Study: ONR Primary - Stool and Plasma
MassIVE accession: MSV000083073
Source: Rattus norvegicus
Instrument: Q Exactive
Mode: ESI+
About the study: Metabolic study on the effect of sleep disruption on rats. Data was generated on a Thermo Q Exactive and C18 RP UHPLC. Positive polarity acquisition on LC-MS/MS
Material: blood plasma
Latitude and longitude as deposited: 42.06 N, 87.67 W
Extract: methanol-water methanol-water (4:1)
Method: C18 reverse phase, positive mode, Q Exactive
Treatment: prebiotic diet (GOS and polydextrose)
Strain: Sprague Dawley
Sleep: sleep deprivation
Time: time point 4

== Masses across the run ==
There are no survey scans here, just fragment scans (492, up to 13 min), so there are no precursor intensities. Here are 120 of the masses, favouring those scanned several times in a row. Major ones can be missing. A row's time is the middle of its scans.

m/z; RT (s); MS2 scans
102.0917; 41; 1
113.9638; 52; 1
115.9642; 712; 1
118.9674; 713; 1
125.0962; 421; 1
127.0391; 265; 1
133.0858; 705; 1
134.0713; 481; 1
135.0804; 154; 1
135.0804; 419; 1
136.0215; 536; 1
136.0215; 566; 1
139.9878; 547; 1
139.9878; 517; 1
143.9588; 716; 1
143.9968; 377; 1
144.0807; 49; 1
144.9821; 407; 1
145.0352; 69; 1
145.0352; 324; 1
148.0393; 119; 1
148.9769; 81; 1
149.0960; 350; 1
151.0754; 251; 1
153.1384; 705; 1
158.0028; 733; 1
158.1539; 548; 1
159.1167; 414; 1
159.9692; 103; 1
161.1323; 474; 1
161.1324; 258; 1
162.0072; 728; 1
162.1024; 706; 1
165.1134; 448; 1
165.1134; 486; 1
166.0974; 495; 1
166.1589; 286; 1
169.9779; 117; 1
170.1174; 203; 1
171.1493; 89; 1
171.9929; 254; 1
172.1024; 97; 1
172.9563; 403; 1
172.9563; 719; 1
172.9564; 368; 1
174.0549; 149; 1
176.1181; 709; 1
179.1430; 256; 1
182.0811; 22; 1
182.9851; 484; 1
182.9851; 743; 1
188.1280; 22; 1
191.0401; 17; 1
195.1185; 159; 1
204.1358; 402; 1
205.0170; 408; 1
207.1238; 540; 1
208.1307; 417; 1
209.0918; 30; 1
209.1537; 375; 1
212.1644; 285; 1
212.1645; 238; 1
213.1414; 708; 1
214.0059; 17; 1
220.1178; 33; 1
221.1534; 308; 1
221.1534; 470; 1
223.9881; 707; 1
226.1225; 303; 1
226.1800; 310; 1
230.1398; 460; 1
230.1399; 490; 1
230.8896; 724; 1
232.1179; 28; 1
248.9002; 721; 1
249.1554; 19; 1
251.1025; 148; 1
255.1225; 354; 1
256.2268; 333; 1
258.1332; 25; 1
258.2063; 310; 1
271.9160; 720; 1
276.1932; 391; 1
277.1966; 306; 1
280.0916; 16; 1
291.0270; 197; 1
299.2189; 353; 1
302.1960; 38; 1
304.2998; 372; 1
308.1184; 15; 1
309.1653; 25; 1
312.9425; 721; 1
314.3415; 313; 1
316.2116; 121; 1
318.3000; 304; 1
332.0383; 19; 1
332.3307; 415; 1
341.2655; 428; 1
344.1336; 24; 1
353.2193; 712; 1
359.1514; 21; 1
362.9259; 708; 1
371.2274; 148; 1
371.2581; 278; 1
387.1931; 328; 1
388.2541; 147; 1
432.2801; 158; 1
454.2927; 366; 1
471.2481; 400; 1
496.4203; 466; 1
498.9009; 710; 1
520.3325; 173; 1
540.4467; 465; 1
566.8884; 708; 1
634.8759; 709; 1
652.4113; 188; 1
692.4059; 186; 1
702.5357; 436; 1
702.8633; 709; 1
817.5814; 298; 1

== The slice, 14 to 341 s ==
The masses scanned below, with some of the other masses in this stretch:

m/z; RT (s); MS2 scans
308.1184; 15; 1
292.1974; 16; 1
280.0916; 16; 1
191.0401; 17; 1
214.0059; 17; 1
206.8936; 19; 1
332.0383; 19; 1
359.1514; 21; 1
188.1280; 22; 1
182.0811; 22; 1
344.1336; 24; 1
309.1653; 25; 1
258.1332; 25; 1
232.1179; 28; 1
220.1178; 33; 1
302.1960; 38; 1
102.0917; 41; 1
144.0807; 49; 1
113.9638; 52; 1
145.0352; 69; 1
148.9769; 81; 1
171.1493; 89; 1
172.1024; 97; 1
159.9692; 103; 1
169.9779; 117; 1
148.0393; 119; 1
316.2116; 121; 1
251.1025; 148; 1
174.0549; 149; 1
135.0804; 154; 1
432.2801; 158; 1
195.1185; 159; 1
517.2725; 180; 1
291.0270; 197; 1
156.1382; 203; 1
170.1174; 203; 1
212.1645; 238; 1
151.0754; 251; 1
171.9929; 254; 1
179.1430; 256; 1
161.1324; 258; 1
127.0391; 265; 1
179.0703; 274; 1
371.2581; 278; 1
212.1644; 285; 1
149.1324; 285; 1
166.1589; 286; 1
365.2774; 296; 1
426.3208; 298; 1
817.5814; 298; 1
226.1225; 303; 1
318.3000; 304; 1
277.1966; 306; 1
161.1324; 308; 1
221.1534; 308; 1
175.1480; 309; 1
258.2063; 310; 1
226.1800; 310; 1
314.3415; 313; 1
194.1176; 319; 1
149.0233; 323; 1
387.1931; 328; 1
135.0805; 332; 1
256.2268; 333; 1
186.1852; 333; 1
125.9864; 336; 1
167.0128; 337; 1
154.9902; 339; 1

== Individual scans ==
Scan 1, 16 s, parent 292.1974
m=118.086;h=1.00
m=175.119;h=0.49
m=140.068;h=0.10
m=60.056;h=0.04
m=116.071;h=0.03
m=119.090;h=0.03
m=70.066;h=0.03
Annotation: Not annotated.

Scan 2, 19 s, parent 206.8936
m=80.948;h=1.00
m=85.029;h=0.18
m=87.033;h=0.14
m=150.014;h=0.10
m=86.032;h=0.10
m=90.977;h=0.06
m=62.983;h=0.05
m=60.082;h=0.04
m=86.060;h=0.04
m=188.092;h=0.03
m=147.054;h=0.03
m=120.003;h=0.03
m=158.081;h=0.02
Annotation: Likely salt cluster ion: CHO2Cl2Na4+.

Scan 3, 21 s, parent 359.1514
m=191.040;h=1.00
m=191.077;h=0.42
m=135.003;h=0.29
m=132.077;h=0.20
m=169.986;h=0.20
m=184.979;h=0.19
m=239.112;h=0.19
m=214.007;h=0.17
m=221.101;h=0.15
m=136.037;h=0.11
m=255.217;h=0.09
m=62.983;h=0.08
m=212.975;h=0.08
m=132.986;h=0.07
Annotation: Ion formula probably C13H28KN4O3S+. This ion alone may not settle the call.
Assigned peaks:
- 132.077: C4H10N3O2+
- 191.040: C10H9NOS+•
- 191.077: C11H13NS+•

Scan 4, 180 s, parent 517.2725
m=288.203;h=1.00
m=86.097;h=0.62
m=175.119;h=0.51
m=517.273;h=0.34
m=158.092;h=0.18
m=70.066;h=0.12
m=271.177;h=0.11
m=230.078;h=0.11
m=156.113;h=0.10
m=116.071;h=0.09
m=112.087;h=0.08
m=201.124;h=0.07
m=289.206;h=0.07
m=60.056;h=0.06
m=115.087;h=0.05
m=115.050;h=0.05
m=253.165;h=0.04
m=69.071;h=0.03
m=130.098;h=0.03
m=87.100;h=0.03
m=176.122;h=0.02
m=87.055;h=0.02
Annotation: C20H37N8O8+; most likely C20H36N8O8 as [M+H]+. No structure assigned. Likely class: Polypeptides.
Assigned peaks:
- 70.066: C4H8N+
- 86.097: C5H12N+
- 112.087: C5H10N3+
- 115.050: C4H7N2O2+
- 115.087: C5H11N2O+
- 116.071: C5H10NO2+
- 156.113: C7H14N3O+
- 158.092: C6H12N3O2+
- 175.119: C6H15N4O2+
- 201.124: C9H17N2O3+
- 230.078: C8H12N3O5+
- 271.177: C12H23N4O3+
- 288.203: C12H26N5O3+
- 517.273: C20H37N8O8+ (precursor)

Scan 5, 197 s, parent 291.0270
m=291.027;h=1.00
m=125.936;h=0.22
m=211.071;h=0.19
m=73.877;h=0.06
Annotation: Ion formula probably C11H16O3PS2+.

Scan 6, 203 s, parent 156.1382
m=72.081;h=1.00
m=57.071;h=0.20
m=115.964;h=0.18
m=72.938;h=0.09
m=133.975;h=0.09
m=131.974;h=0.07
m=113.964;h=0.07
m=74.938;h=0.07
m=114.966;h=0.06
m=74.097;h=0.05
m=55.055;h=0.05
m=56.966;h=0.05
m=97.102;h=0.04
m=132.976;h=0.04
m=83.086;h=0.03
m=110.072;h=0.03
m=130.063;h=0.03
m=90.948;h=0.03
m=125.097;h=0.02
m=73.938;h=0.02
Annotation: C9H18NO+; most likely C9H17NO as [M+H]+. No structure assigned.
Assigned peaks:
- 55.055: C4H7+ (loss of C5H11NO)
- 57.071: C4H9+ (loss of C5H9NO)
- 72.081: C4H10N+ (loss of C5H8O)
- 74.097: C4H12N+ (loss of C5H6O)
- 97.102: C7H13+ (loss of C2H5NO)

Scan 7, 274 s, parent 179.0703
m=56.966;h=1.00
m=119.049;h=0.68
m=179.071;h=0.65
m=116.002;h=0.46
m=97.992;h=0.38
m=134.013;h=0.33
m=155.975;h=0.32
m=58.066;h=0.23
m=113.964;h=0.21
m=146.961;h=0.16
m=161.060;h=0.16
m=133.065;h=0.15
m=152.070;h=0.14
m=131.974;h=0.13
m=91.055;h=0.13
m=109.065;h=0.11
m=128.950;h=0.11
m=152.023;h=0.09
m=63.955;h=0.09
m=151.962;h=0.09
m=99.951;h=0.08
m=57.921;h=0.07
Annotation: Ion formula C10H11O3+; adduct and structure open. This scan alone may not settle the call.

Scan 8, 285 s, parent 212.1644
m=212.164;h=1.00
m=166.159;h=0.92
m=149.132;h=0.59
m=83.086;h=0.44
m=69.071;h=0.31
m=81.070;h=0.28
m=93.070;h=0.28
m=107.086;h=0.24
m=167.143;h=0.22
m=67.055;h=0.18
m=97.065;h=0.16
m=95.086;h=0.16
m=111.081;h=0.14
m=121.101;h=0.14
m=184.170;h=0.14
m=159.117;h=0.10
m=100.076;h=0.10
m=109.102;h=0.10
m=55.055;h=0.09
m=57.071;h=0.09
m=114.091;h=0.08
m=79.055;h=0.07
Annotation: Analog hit: Dodecanedioic acid | O=C(O)CCCCCCCCCCC(=O)O | [M+H-H2O]+ | delta -0.9840 | +HN -O. That gives C12H22NO2+. Treat the relationship as a lead only.
Assigned peaks:
- 55.055: C4H7+ (loss of C8H15NO2)
- 57.071: C4H9+ (loss of C8H13NO2)
- 67.055: C5H7+ (loss of C7H15NO2)
- 69.071: C5H9+ (loss of C7H13NO2)
- 79.055: C6H7+ (loss of C6H15NO2)
- 81.070: C6H9+ (loss of C6H13NO2)
- 83.086: C6H11+ (loss of C6H11NO2)
- 93.070: C7H9+ (loss of C5H13NO2)
- 95.086: C7H11+ (loss of C5H11NO2)
- 97.065: C6H9O+ (loss of C6H13NO)
- 107.086: C8H11+ (loss of C4H11NO2)
- 109.102: C8H13+ (loss of C4H9NO2)
- 111.081: C7H11O+ (loss of C5H11NO)
- 114.091: C6H12NO+ (loss of C6H10O)
- 121.101: C9H13+ (loss of C3H9NO2)
- 149.132: C11H17+ (loss of CH5NO2)
- 159.117: C12H15+ (loss of 2 H2O + NH3)
- 166.159: C11H20N+ (loss of CH2O2)
- 167.143: C11H19O+ (loss of CH3NO)
- 212.164: C12H22NO2+ (precursor)

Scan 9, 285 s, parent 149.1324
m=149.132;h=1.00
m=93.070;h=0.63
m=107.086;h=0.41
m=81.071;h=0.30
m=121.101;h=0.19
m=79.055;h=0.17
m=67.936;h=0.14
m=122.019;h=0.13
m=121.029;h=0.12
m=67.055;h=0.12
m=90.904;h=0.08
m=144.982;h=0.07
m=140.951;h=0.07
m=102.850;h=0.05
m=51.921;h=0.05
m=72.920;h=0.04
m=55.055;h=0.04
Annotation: Ion formula C11H17+; adduct and structure open. Possibly formed in the source.
Assigned peaks:
- 55.055: C4H7+ (loss of C7H10)
- 67.055: C5H7+ (loss of C6H10)
- 79.055: C6H7+ (loss of C5H10)
- 81.071: C6H9+ (loss of C5H8)
- 93.070: C7H9+ (loss of C4H8)
- 107.086: C8H11+ (loss of C3H6)
- 121.101: C9H13+ (loss of C2H4)
- 149.132: C11H17+ (precursor)

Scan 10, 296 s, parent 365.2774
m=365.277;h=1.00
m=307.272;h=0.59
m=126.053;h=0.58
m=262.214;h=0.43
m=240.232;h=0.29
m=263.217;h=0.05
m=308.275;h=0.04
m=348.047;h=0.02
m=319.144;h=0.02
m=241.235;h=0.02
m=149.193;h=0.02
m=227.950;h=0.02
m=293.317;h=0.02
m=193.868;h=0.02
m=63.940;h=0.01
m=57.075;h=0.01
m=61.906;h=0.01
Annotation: Lauramidopropyl betaine, CCCCCCCCCCCC(=O)NCCC[N+](C)(C)CC(=O)[O-] or a close isomer (C19H38N2O3, [M+Na]+). Likely class: Carboxylic acids and derivatives.
Assigned peaks:
- 126.053: C4H9NNaO2+
- 240.232: C15H30NO+ (loss of C4H8NNaO2)
- 262.214: C15H29NNaO+ (loss of C4H9NO2)
- 307.272: C17H36N2NaO+ (loss of C2H2O2)
- 365.277: C19H38N2NaO3+ (precursor)

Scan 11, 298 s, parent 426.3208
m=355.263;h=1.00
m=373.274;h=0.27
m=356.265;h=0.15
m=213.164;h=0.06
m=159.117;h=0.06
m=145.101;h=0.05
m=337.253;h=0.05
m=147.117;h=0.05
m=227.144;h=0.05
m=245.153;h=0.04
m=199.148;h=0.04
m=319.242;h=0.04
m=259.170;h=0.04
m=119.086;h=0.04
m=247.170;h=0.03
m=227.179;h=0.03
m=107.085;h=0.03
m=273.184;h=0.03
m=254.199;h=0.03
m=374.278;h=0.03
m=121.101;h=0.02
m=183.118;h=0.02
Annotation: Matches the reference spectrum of cholic acid. Formula C24H40O5, ion [M+NH4]+, structure CC(CCC(=O)O)C1CCC2C3C(O)CC4CC(O)CCC4(C)C3CC(O)C12C. Compound class: Lipids and lipid-like molecules / Steroids and steroid derivatives.
Assigned peaks:
- 107.085: C8H11+
- 119.086: C9H11+
- 121.101: C9H13+
- 145.101: C11H13+
- 147.117: C11H15+
- 159.117: C12H15+
- 183.118: C14H15+
- 199.148: C15H19+
- 213.164: C16H21+
- 227.144: C16H19O+
- 227.179: C17H23+
- 337.253: C24H33O+
- 355.263: C24H35O2+
- 373.274: C24H37O3+ (loss of 2 H2O + NH3)

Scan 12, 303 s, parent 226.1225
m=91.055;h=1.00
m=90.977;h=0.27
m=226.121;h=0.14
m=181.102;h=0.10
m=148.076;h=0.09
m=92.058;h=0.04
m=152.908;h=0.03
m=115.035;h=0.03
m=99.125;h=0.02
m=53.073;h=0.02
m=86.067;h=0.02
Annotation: Ion formula C15H16NO+; adduct and structure open.
Assigned peaks:
- 91.055: C7H7+ (loss of C8H9NO)
- 148.076: C9H10NO+ (loss of C6H6)
- 181.102: C14H13+ (loss of CH3NO)
- 226.121: C15H16NO+ (precursor)

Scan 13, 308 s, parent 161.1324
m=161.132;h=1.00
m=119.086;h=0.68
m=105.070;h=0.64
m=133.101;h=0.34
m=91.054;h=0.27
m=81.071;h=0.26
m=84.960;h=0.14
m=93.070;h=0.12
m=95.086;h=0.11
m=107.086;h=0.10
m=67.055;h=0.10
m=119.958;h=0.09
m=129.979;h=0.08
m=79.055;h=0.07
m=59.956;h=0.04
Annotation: Ion formula C12H17+; adduct and structure open.
Assigned peaks:
- 67.055: C5H7+ (loss of C7H10)
- 79.055: C6H7+ (loss of C6H10)
- 81.071: C6H9+ (loss of C6H8)
- 91.054: C7H7+ (loss of C5H10)
- 93.070: C7H9+ (loss of C5H8)
- 95.086: C7H11+ (loss of C5H6)
- 105.070: C8H9+ (loss of C4H8)
- 107.086: C8H11+ (loss of C4H6)
- 119.086: C9H11+ (loss of C3H6)
- 133.101: C10H13+ (loss of C2H4)
- 161.132: C12H17+ (precursor)

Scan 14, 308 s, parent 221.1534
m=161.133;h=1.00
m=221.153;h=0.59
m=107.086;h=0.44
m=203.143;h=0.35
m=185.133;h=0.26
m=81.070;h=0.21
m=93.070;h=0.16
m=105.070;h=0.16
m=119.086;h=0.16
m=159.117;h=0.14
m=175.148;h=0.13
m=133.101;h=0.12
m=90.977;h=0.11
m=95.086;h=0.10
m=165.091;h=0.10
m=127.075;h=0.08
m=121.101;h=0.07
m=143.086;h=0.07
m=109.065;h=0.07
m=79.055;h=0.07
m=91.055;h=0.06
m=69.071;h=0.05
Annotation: C14H21O2+; most likely C14H20O2 as [M+H]+. No structure assigned.
Assigned peaks:
- 69.071: C5H9+ (loss of C9H12O2)
- 79.055: C6H7+ (loss of C8H14O2)
- 81.070: C6H9+ (loss of C8H12O2)
- 91.055: C7H7+ (loss of C7H14O2)
- 93.070: C7H9+ (loss of C7H12O2)
- 95.086: C7H11+ (loss of C7H10O2)
- 105.070: C8H9+ (loss of C6H12O2)
- 107.086: C8H11+ (loss of C6H10O2)
- 109.065: C7H9O+ (loss of C7H12O)
- 119.086: C9H11+ (loss of C5H10O2)
- 121.101: C9H13+ (loss of C5H8O2)
- 127.075: C7H11O2+ (loss of C7H10)
- 133.101: C10H13+ (loss of C4H8O2)
- 143.086: C11H11+
- 159.117: C12H15+ (loss of C2H6O2)
- 161.133: C12H17+ (loss of C2H4O2)
- 165.091: C10H13O2+ (loss of C4H8)
- 175.148: C13H19+ (loss of CH2O2)
- 185.133: C14H17+ (loss of 2 H2O)
- 203.143: C14H19O+ (loss of H2O)
- 221.153: C14H21O2+ (precursor)

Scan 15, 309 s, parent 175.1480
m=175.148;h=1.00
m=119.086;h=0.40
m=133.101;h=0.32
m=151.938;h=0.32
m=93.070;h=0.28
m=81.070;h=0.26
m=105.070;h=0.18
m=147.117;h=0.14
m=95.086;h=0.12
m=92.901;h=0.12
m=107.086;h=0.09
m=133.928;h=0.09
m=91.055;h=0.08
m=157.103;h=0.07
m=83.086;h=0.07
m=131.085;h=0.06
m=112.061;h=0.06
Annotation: Ion formula C13H19+; adduct and structure open.
Assigned peaks:
- 81.070: C6H9+ (loss of C7H10)
- 83.086: C6H11+ (loss of C7H8)
- 91.055: C7H7+ (loss of C6H12)
- 93.070: C7H9+ (loss of C6H10)
- 95.086: C7H11+ (loss of C6H8)
- 105.070: C8H9+ (loss of C5H10)
- 107.086: C8H11+ (loss of C5H8)
- 119.086: C9H11+ (loss of C4H8)
- 131.085: C10H11+ (loss of C3H8)
- 133.101: C10H13+ (loss of C3H6)
- 147.117: C11H15+ (loss of C2H4)
- 175.148: C13H19+ (precursor)

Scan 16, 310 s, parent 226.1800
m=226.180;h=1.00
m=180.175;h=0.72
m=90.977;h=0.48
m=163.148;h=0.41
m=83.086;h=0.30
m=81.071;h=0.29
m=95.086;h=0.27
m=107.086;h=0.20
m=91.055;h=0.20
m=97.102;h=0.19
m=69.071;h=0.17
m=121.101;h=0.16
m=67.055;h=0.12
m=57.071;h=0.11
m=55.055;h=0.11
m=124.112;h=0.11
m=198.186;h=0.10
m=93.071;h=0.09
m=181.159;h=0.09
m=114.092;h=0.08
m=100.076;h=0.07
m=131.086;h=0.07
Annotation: Ion formula C13H24NO2+; adduct and structure open.
Assigned peaks:
- 55.055: C4H7+ (loss of C9H17NO2)
- 57.071: C4H9+ (loss of C9H15NO2)
- 67.055: C5H7+ (loss of C8H17NO2)
- 69.071: C5H9+ (loss of C8H15NO2)
- 81.071: C6H9+ (loss of C7H15NO2)
- 83.086: C6H11+ (loss of C7H13NO2)
- 91.055: C7H7+
- 93.071: C7H9+ (loss of C6H15NO2)
- 95.086: C7H11+ (loss of C6H13NO2)
- 97.102: C7H13+ (loss of C6H11NO2)
- 100.076: C5H10NO+ (loss of C8H14O)
- 107.086: C8H11+ (loss of C5H13NO2)
- 114.092: C6H12NO+ (loss of C7H12O)
- 121.101: C9H13+ (loss of C4H11NO2)
- 124.112: C8H14N+ (loss of C5H10O2)
- 131.086: C10H11+
- 163.148: C12H19+ (loss of CH5NO2)
- 180.175: C12H22N+ (loss of CH2O2)
- 181.159: C12H21O+ (loss of CH3NO)
- 198.186: C12H24NO+ (loss of CO)
- 226.180: C13H24NO2+ (precursor)

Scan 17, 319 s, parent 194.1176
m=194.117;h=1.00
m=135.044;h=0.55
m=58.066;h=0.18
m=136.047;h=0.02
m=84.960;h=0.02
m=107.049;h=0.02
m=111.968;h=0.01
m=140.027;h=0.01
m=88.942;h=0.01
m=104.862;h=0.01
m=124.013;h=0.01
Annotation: [M]+ of C11H16NO2; best candidate, uncertain: (4-carboxyphenyl)methyl-trimethylazanium, C[N+](C)(C)Cc1ccc(C(=O)O)cc1.
Structure candidates for C11H16NO2 [M]+, most likely first:
- (4-carboxyphenyl)methyl-trimethylazanium, C[N+](C)(C)Cc1ccc(C(=O)O)cc1: 0.57
- (3-carboxyphenyl)methyl-trimethylazanium, C[N+](C)(C)Cc1cccc(C(=O)O)c1: 0.06
- none of these: 0.37
Assigned peaks:
- 58.066: C3H8N+ (loss of C8H8O2)
- 107.049: C7H7O+ (loss of C4H9NO)
- 135.044: C8H7O2+ (loss of C3H9N)
- 194.117: C11H16NO2+ (precursor)

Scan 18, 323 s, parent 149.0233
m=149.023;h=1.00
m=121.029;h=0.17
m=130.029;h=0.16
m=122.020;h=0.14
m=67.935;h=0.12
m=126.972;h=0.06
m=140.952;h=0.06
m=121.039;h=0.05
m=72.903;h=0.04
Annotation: Ion formula C8H5O3+; adduct and structure open. This scan alone may not settle the call.

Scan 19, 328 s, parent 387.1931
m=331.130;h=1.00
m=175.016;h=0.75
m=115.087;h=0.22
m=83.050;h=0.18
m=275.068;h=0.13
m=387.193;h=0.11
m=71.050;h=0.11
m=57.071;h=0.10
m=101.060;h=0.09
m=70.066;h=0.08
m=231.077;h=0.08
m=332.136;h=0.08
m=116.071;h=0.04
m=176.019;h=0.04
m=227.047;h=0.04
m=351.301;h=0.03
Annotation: Ion formula probably C21H27N2O5+.
Assigned peaks:
- 57.071: C4H9+
- 70.066: C4H8N+
- 71.050: C4H7O+
- 83.050: C5H7O+
- 101.060: C5H9O2+
- 115.087: C5H11N2O+
- 116.071: C5H10NO2+
- 231.077: C12H11N2O3+ (loss of C9H16O2)
- 275.068: C13H11N2O5+ (loss of C8H16)
- 331.130: C17H19N2O5+ (loss of C4H8)
- 387.193: C21H27N2O5+ (precursor)

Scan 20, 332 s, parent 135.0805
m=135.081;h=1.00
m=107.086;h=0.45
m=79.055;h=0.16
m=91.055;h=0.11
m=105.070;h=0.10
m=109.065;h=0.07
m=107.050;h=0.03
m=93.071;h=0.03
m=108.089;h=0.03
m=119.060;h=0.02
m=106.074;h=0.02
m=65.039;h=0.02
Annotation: C9H11O+; most likely C9H10O as [M+H]+. No structure assigned. Likely class: Benzene and substituted derivatives.
Structure candidates for C9H10O [M+H]+, most likely first:
- 3,4-Dimethylbenzaldehyde, Cc1ccc(C=O)cc1C: 0.15
- 2,4-Dimethylbenzaldehyde, Cc1ccc(C=O)c(C)c1: 0.07
- 3,5-Dimethylbenzaldehyde, Cc1cc(C)cc(C=O)c1: 0.04
- none of these: 0.74
Assigned peaks:
- 65.039: C5H5+ (loss of C4H6O)
- 79.055: C6H7+ (loss of C3H4O)
- 91.055: C7H7+ (loss of C2H4O)
- 93.071: C7H9+ (loss of C2H2O)
- 105.070: C8H9+ (loss of CH2O)
- 107.050: C7H7O+ (loss of C2H4)
- 107.086: C8H11+ (loss of CO)
- 109.065: C7H9O+ (loss of C2H2)
- 135.081: C9H11O+ (precursor)

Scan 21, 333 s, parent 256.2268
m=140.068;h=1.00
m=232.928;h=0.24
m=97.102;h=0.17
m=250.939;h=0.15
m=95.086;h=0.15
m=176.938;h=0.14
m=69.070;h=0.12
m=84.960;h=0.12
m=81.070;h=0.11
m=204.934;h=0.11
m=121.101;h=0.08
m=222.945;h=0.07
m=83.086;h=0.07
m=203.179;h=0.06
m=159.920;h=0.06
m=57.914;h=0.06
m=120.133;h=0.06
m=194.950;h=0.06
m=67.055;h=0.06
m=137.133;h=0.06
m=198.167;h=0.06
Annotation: C15H30NO2+; most likely C15H26O2 as [M+NH4]+. No structure assigned. Much of the strong signal is not assigned to this ion.

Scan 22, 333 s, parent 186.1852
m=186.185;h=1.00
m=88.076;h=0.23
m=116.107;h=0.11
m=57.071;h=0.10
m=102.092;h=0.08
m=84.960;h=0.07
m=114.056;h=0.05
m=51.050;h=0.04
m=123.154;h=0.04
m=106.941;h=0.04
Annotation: C11H24NO+; most likely C11H23NO as [M+H]+. No structure assigned. This scan alone may not settle the call.
Assigned peaks:
- 57.071: C4H9+ (loss of C7H15NO)
- 88.076: C4H10NO+ (loss of C7H14)
- 102.092: C5H12NO+ (loss of C6H12)
- 116.107: C6H14NO+ (loss of C5H10)
- 186.185: C11H24NO+ (precursor)

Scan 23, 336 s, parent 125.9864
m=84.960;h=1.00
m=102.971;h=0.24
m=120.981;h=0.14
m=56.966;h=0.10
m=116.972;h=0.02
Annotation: Likely calcium adduct ion: CaC3H4NO2+.

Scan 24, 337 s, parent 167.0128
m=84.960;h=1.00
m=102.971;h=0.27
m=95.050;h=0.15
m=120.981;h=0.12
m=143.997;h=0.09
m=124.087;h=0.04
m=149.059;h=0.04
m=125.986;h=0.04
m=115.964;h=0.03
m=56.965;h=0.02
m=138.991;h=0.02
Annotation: Reads as inorganic or metal-containing ion.

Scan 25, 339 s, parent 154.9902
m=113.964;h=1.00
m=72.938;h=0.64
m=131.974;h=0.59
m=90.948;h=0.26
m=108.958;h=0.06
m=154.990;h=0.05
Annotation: Reads as inorganic or metal-containing ion.

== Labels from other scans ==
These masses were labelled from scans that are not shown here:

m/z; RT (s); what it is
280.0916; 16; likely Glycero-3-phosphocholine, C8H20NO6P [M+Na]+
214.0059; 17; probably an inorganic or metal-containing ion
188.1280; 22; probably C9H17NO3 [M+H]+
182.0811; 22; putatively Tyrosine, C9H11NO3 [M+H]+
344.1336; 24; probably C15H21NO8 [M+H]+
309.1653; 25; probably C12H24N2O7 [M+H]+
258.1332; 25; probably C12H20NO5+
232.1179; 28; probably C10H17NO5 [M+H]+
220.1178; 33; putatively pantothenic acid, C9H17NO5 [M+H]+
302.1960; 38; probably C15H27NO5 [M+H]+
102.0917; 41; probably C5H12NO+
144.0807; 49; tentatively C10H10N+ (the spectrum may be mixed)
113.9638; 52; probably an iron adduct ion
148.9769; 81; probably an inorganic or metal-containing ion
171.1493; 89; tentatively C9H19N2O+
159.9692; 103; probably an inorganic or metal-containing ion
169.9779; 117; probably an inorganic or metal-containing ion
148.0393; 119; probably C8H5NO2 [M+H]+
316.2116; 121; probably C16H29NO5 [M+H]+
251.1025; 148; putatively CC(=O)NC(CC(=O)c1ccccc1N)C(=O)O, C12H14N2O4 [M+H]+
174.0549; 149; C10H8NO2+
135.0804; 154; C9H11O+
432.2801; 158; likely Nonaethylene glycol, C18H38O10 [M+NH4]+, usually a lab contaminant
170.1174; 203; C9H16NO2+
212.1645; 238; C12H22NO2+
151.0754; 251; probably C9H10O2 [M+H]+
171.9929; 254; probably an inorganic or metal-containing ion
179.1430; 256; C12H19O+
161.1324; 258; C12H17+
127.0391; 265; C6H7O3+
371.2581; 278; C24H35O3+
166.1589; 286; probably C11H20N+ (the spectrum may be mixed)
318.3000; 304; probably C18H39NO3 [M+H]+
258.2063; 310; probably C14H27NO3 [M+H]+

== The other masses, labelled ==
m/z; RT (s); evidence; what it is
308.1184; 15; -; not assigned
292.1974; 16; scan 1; not assigned
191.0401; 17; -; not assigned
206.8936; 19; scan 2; probably a salt cluster ion
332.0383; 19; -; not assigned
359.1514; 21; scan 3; tentatively C13H28KN4O3S+
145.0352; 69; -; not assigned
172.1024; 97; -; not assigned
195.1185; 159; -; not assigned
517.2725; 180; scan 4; probably C20H36N8O8 [M+H]+
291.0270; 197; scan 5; tentatively C11H16O3PS2+
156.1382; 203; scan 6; probably C9H17NO [M+H]+
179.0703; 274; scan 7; probably C10H11O3+
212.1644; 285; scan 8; C12H22NO2+
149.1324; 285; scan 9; C11H17+
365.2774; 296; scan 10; Lauramidopropyl betaine or an isomer, C19H38N2O3 [M+Na]+, usually a lab contaminant
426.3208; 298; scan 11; putatively cholic acid, C24H40O5 [M+NH4]+
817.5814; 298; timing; probably [2M+H]+ of the molecule that gives 426.3208 (putatively cholic acid)
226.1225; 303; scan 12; C15H16NO+
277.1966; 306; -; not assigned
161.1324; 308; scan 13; C12H17+
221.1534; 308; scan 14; probably C14H20O2 [M+H]+
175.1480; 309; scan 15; C13H19+
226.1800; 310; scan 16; C13H24NO2+
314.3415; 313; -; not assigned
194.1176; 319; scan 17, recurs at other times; tentatively (4-carboxyphenyl)methyl-trimethylazanium, C11H16NO2 [M]+, usually a lab contaminant (perhaps background, or a peak's tail)
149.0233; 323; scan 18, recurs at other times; probably C8H5O3+ (perhaps background, or a peak's tail)
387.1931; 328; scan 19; tentatively C21H27N2O5+
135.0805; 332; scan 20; probably C9H10O [M+H]+
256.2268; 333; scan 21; probably C15H26O2 [M+NH4]+ (the spectrum may be mixed)
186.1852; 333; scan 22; probably C11H23NO [M+H]+
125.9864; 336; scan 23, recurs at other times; probably a calcium adduct ion (perhaps background, or a peak's tail)
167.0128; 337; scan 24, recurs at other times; probably an inorganic or metal-containing ion (perhaps background, or a peak's tail)
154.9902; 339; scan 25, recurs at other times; probably an inorganic or metal-containing ion (perhaps background, or a peak's tail)

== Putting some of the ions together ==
- At 298 s, 2 masses probably come from one molecule, putatively cholic acid (C24H40O5): 426.3208 [M+NH4]+ and 817.5814 [2M+H]+.